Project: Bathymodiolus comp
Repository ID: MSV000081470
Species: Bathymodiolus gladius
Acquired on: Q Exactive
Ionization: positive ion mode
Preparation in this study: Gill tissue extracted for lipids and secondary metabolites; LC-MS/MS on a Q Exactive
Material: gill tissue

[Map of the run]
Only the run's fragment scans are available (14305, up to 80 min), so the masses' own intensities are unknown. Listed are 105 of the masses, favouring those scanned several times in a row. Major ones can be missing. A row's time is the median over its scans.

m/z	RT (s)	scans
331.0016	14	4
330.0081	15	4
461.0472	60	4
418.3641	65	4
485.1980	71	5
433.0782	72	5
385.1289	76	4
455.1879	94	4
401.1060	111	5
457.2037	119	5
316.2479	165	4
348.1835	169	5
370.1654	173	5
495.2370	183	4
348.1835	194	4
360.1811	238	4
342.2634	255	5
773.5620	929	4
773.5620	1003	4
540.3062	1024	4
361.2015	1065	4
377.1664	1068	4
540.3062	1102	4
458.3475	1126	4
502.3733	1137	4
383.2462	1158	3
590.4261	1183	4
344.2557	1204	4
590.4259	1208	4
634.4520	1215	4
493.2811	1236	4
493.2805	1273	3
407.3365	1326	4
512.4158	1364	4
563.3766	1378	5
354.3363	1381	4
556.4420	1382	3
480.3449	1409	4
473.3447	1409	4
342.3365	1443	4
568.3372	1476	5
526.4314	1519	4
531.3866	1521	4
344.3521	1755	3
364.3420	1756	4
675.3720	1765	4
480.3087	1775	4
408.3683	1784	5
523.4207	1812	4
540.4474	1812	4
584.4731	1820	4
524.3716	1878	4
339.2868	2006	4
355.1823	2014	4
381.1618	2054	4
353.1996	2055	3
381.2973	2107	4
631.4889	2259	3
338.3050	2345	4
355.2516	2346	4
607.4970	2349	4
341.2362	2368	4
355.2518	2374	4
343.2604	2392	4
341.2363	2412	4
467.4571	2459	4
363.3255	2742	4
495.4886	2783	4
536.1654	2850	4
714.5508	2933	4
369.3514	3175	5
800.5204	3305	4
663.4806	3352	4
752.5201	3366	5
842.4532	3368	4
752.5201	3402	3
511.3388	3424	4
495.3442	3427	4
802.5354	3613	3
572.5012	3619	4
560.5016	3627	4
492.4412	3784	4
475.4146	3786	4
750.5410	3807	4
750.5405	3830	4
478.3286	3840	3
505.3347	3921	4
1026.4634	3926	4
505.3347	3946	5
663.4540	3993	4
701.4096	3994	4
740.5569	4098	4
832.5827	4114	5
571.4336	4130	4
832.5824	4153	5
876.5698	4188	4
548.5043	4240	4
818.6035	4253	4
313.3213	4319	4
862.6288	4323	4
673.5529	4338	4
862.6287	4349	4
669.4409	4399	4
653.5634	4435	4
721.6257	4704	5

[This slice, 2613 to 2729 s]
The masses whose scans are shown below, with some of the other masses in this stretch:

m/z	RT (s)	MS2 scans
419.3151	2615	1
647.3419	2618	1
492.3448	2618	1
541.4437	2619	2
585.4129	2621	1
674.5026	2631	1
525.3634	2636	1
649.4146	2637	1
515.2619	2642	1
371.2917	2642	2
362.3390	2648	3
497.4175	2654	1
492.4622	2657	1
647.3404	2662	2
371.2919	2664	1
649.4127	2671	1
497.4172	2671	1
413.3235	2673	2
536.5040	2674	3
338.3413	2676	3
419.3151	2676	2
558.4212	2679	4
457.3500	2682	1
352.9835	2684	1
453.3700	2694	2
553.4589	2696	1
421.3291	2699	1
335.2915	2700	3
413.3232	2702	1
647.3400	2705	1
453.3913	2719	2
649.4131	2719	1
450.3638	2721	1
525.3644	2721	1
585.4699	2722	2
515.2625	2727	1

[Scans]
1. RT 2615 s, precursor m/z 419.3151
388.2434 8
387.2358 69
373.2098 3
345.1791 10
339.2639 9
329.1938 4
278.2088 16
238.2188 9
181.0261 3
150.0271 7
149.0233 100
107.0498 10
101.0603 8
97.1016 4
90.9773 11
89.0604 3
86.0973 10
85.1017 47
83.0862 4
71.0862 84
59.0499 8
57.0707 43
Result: C26H43O4+; most likely C26H42O4 as [M+H]+. No structure assigned. Estimated probability 0.73.
Possible structures for C26H42O4 [M+H]+ (probability): Maxacalcitol, C=C1C(=CC=C2CCCC3(C)C2CCC3C(C)OCCC(C)(C)O)CC(O)CC1O (8%) | Diisononyl phthalate, CC(C)CCCCCCOC(=O)c1ccccc1C(=O)OCCCCCCC(C)C (6%) | not listed (86%)
Fragment ions: 149.0233: C8H5O3+ | 107.0498: C7H7O+ | 101.0603: C5H9O2+ | 85.1017: C6H13+ | 83.0862: C6H11+ | 71.0862: C5H11+ | 59.0499: C3H7O+ | 57.0707: C4H9+

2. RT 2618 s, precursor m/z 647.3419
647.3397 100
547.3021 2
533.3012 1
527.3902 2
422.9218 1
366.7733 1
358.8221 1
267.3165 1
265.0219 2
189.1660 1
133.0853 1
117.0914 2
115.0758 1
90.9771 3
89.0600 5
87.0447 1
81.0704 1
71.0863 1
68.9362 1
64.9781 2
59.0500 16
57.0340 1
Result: Fragments with one fitting formula: 117.0914 C6H13O2+, 115.0758 C6H11O2+, 89.0600 C4H9O2+, 87.0447 C4H7O2+, 81.0704 C6H9+, 57.0340 C3H5O+. Commonly read as 89.0600 (polyethylene glycol unit), though other structures fit. Formula: undetermined. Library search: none.

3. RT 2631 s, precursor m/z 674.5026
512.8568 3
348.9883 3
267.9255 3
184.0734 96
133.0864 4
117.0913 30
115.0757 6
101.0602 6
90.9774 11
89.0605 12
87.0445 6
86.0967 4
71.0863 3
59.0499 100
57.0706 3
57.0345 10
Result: Fragments with one fitting formula: 117.0913 C6H13O2+, 115.0757 C6H11O2+, 101.0602 C5H9O2+, 89.0605 C4H9O2+, 87.0445 C4H7O2+. Formula: undetermined. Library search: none.

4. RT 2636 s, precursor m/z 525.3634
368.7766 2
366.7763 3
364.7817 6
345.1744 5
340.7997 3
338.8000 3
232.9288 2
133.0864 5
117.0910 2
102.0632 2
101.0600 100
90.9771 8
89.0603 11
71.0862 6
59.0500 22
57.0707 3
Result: C26H53O10+; most likely C26H52O10 as [M+H]+. No structure assigned. Estimated probability 0.89.
Possible structures for C26H52O10 [M+H]+ (probability): CC(=O)OCC(C)OCC(C)OCC(C)OCC(C)OCC(C)OCC(C)OCC(C)OCC(C)O (in silico) (7%) | CC(=O)OC(C)COC(C)COC(C)COC(C)COC(C)COC(C)COC(C)COC(C)CO (in silico) (5%) | CC(=O)OCCCOCCCOCCCOCCCOCCCOCCCOCCCOCCCO (4%) | not listed (84%)
Fragment ions: 133.0864: C6H13O3+ | 101.0600: C5H9O2+ | 89.0603: C4H9O2+ | 71.0862: C5H11+ | 59.0500: C3H7O+

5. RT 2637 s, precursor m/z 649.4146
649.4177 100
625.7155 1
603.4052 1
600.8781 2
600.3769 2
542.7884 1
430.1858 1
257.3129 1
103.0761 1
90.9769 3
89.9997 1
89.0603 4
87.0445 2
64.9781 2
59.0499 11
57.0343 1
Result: Fragments with one fitting formula: 103.0761 C5H11O2+, 89.0603 C4H9O2+, 87.0445 C4H7O2+. Commonly read as 89.0603 (polyethylene glycol unit), though other structures fit. Formula: undetermined. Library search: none.

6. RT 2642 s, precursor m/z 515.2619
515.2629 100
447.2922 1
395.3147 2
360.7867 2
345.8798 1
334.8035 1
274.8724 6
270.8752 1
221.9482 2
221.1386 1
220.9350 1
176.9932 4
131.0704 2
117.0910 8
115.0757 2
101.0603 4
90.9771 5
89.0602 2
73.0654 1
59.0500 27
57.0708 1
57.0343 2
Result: Fragments with one fitting formula: 131.0704 C6H11O3+, 117.0910 C6H13O2+, 115.0757 C6H11O2+, 101.0603 C5H9O2+, 89.0602 C4H9O2+. Formula: undetermined. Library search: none.

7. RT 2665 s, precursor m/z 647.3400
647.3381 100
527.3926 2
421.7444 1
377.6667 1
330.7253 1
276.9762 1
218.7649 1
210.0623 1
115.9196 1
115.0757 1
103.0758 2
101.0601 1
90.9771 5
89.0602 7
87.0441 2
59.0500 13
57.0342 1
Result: Fragments with one fitting formula: 115.0757 C6H11O2+, 103.0758 C5H11O2+, 101.0601 C5H9O2+, 89.0602 C4H9O2+, 87.0441 C4H7O2+. Commonly read as 89.0602 (polyethylene glycol unit), though other structures fit. Formula: undetermined. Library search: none.

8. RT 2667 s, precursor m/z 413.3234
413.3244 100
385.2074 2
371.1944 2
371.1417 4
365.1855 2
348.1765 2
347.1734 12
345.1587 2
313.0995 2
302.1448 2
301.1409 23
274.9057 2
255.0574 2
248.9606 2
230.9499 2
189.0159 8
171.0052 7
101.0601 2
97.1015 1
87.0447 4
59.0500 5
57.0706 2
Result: Fragments with one fitting formula: 101.0601 C5H9O2+, 97.1015 C7H13+, 87.0447 C4H7O2+. Formula: undetermined. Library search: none.

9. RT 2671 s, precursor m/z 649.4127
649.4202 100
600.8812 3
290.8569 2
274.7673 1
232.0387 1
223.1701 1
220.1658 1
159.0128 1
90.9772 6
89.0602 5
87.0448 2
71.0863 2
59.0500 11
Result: Fragments with one fitting formula: 89.0602 C4H9O2+, 87.0448 C4H7O2+, 71.0863 C5H11+. Commonly read as 89.0602 (polyethylene glycol unit), though other structures fit. Formula: undetermined. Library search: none.

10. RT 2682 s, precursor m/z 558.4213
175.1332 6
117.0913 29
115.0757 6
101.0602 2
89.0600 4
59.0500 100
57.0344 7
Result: Tentatively PPG (9), CC(O)COC(C)COC(C)COC(C)COC(C)COC(C)COC(C)COC(C)COC(C)CO (C27H56O10, [M+NH4]+). Estimated probability 0.58. Class: Organooxygen compounds.
Possible structures for C27H56O10 [M+NH4]+ (probability): PPG (9), CC(O)COC(C)COC(C)COC(C)COC(C)COC(C)COC(C)COC(C)COC(C)CO (58%) | not listed (42%)
Fragment ions: 175.1332: C9H19O3+ | 117.0913: C6H13O2+ | 115.0757: C6H11O2+ | 59.0500: C3H7O+ | 57.0344: C3H5O+

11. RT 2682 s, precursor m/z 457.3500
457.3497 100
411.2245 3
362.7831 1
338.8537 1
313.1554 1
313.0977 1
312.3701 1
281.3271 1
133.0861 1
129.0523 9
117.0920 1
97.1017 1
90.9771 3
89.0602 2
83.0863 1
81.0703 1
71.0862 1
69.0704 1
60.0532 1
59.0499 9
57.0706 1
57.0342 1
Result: Fragments with one fitting formula: 133.0861 C6H13O3+, 97.1017 C7H13+, 89.0602 C4H9O2+, 81.0703 C6H9+, 71.0862 C5H11+, 69.0704 C5H9+. Commonly read as 89.0602 (polyethylene glycol unit), though other structures fit. Formula: undetermined. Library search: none.

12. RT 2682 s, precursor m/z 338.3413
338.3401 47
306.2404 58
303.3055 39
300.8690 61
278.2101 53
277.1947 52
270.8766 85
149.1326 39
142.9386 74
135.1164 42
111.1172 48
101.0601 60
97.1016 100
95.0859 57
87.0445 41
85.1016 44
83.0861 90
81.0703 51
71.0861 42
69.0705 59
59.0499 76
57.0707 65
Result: C22H44NO+; most likely C22H43NO as [M+H]+. No structure assigned. Estimated probability 0.77.
Fragment ions: 338.3401: precursor | 303.3055: C22H39+ loss of H2O + NH3 | 149.1326: C11H17+ | 135.1164: C10H15+ | 111.1172: C8H15+ | 97.1016: C7H13+ | 95.0859: C7H11+ | 85.1016: C6H13+ | 83.0861: C6H11+ | 81.0703: C6H9+ | 71.0861: C5H11+ | 69.0705: C5H9+ | 59.0499: C3H7O+ | 57.0707: C4H9+

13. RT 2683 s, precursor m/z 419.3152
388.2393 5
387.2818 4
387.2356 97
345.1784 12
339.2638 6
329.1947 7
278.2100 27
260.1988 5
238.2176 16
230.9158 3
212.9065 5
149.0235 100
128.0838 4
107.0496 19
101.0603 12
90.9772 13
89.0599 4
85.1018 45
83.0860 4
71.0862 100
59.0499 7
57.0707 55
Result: C26H43O4+; most likely C26H42O4 as [M+H]+. No structure assigned. Estimated probability 0.72.
Possible structures for C26H42O4 [M+H]+ (probability): Maxacalcitol, C=C1C(=CC=C2CCCC3(C)C2CCC3C(C)OCCC(C)(C)O)CC(O)CC1O (8%) | Diisononyl phthalate, CC(C)CCCCCCOC(=O)c1ccccc1C(=O)OCCCCCCC(C)C (6%) | not listed (86%)
Fragment ions: 149.0235: C8H5O3+ | 107.0496: C7H7O+ | 101.0603: C5H9O2+ | 85.1018: C6H13+ | 71.0862: C5H11+ | 59.0499: C3H7O+ | 57.0707: C4H9+

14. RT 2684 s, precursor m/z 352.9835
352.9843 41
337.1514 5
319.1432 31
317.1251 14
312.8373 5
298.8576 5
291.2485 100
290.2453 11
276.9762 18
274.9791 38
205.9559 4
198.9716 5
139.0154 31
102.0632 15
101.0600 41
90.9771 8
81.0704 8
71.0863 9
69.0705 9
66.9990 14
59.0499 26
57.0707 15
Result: Fragments with one fitting formula: 101.0600 C5H9O2+, 81.0704 C6H9+, 69.0705 C5H9+. Formula: undetermined. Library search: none.

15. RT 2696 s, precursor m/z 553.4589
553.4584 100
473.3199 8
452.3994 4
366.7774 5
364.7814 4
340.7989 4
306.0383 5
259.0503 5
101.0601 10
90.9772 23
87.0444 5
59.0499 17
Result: Fragments with one fitting formula: 101.0601 C5H9O2+, 87.0444 C4H7O2+. Formula: undetermined. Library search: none.

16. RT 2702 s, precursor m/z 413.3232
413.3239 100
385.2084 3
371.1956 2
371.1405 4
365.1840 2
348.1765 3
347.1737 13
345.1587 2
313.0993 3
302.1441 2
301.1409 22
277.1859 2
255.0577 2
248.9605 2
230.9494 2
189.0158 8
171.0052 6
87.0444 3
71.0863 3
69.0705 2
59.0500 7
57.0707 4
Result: Fragments with one fitting formula: 87.0444 C4H7O2+, 69.0705 C5H9+. Formula: undetermined. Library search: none.

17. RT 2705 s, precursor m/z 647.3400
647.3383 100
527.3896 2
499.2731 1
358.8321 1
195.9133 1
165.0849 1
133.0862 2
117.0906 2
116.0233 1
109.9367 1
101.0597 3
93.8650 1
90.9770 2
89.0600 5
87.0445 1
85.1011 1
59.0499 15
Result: Fragments with one fitting formula: 133.0862 C6H13O3+, 101.0597 C5H9O2+, 89.0600 C4H9O2+, 87.0445 C4H7O2+, 85.1011 C6H13+. Commonly read as 89.0600 (polyethylene glycol unit), though other structures fit. Formula: undetermined. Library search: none.

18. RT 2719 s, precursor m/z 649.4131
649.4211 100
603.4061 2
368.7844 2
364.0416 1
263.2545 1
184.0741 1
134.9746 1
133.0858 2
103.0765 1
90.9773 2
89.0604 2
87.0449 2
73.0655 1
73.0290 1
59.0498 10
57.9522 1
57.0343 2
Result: Fragments with one fitting formula: 89.0604 C4H9O2+, 87.0449 C4H7O2+, 73.0655 C4H9O+, 73.0290 C3H5O2+, 59.0498 C3H7O+. Commonly read as 89.0604 (polyethylene glycol unit), though other structures fit. Formula: undetermined. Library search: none.

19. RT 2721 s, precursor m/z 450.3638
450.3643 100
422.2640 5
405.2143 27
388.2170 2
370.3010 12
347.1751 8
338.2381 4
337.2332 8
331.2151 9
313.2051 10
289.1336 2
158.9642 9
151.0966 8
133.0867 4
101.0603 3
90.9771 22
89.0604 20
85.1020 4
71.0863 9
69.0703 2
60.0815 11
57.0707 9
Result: Fragments with one fitting formula: 133.0867 C6H13O3+, 101.0603 C5H9O2+, 89.0604 C4H9O2+, 69.0703 C5H9+. Commonly read as 89.0604 (polyethylene glycol unit), though other structures fit. Formula: undetermined. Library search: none.

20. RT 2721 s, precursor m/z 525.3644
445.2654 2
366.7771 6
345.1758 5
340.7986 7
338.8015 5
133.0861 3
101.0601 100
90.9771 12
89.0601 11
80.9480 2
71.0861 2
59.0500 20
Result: C26H53O10+; most likely C26H52O10 as [M+H]+. No structure assigned. Estimated probability 0.90.
Possible structures for C26H52O10 [M+H]+ (probability): CC(=O)OCC(C)OCC(C)OCC(C)OCC(C)OCC(C)OCC(C)OCC(C)OCC(C)O (in silico) (7%) | CC(=O)OC(C)COC(C)COC(C)COC(C)COC(C)COC(C)COC(C)COC(C)CO (in silico) (5%) | CC(=O)OCCCOCCCOCCCOCCCOCCCOCCCOCCCOCCCO (4%) | not listed (84%)
Fragment ions: 345.1758: C13H29O10+ | 101.0601: C5H9O2+ | 89.0601: C4H9O2+ | 59.0500: C3H7O+

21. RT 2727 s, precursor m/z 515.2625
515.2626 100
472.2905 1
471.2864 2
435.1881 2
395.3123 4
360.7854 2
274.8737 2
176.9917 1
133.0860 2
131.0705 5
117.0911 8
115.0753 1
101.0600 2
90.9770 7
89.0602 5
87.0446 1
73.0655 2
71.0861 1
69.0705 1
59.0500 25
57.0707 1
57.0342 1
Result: Fragments with one fitting formula: 133.0860 C6H13O3+, 131.0705 C6H11O3+, 117.0911 C6H13O2+, 101.0600 C5H9O2+, 89.0602 C4H9O2+, 73.0655 C4H9O+, 71.0861 C5H11+. Commonly read as 89.0602 (polyethylene glycol unit), though other structures fit. Formula: undetermined. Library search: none.

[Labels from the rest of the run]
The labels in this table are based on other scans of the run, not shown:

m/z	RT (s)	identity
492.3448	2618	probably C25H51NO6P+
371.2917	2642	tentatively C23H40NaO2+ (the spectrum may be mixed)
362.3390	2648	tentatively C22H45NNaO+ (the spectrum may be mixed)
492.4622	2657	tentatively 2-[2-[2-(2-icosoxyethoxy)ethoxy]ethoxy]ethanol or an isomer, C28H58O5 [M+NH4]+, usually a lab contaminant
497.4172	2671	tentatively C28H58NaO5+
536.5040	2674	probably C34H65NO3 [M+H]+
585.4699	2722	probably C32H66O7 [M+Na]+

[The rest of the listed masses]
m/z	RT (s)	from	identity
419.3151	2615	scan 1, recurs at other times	probably C26H42O4 [M+H]+ (perhaps background, or a peak's tail)
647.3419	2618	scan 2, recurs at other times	not assigned (perhaps background, or a peak's tail)
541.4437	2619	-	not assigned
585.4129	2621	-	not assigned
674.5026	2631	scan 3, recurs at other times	not assigned (perhaps background, or a peak's tail)
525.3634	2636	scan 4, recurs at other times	probably C26H52O10 [M+H]+ (perhaps background, or a peak's tail)
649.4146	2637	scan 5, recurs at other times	not assigned (perhaps background, or a peak's tail)
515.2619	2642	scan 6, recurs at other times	not assigned (perhaps background, or a peak's tail)
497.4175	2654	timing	probably [M+Na]+ of the molecule that gives 492.4622 (C28H58O5), usually a lab contaminant
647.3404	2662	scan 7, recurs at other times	not assigned (perhaps background, or a peak's tail)
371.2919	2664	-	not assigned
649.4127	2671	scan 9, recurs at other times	not assigned (perhaps background, or a peak's tail)
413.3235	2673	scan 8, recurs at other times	not assigned (perhaps background, or a peak's tail)
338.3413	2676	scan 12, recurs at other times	probably C22H43NO [M+H]+ (perhaps background, or a peak's tail)
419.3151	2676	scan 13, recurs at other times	probably C26H42O4 [M+H]+ (perhaps background, or a peak's tail)
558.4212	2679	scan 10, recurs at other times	tentatively PPG (9), C27H56O10 [M+NH4]+, usually a lab contaminant (perhaps background, or a peak's tail)
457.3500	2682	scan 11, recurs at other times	not assigned (perhaps background, or a peak's tail)
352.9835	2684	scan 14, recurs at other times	not assigned (perhaps background, or a peak's tail)
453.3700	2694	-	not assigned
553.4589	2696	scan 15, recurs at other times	not assigned (perhaps background, or a peak's tail)
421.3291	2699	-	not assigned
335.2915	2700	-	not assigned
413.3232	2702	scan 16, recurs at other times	not assigned (perhaps background, or a peak's tail)
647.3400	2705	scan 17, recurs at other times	not assigned (perhaps background, or a peak's tail)
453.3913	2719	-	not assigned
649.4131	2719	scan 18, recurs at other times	not assigned (perhaps background, or a peak's tail)
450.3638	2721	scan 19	not assigned
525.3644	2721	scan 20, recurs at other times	probably C26H52O10 [M+H]+ (perhaps background, or a peak's tail)
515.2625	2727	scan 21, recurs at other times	not assigned (perhaps background, or a peak's tail)

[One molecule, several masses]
- At 2657 s, 2 masses probably come from one molecule, tentatively 2-[2-[2-(2-icosoxyethoxy)ethoxy]ethoxy]ethanol or an isomer (C28H58O5), usually a lab contaminant: 492.4622 [M+NH4]+ and 497.4175 [M+Na]+.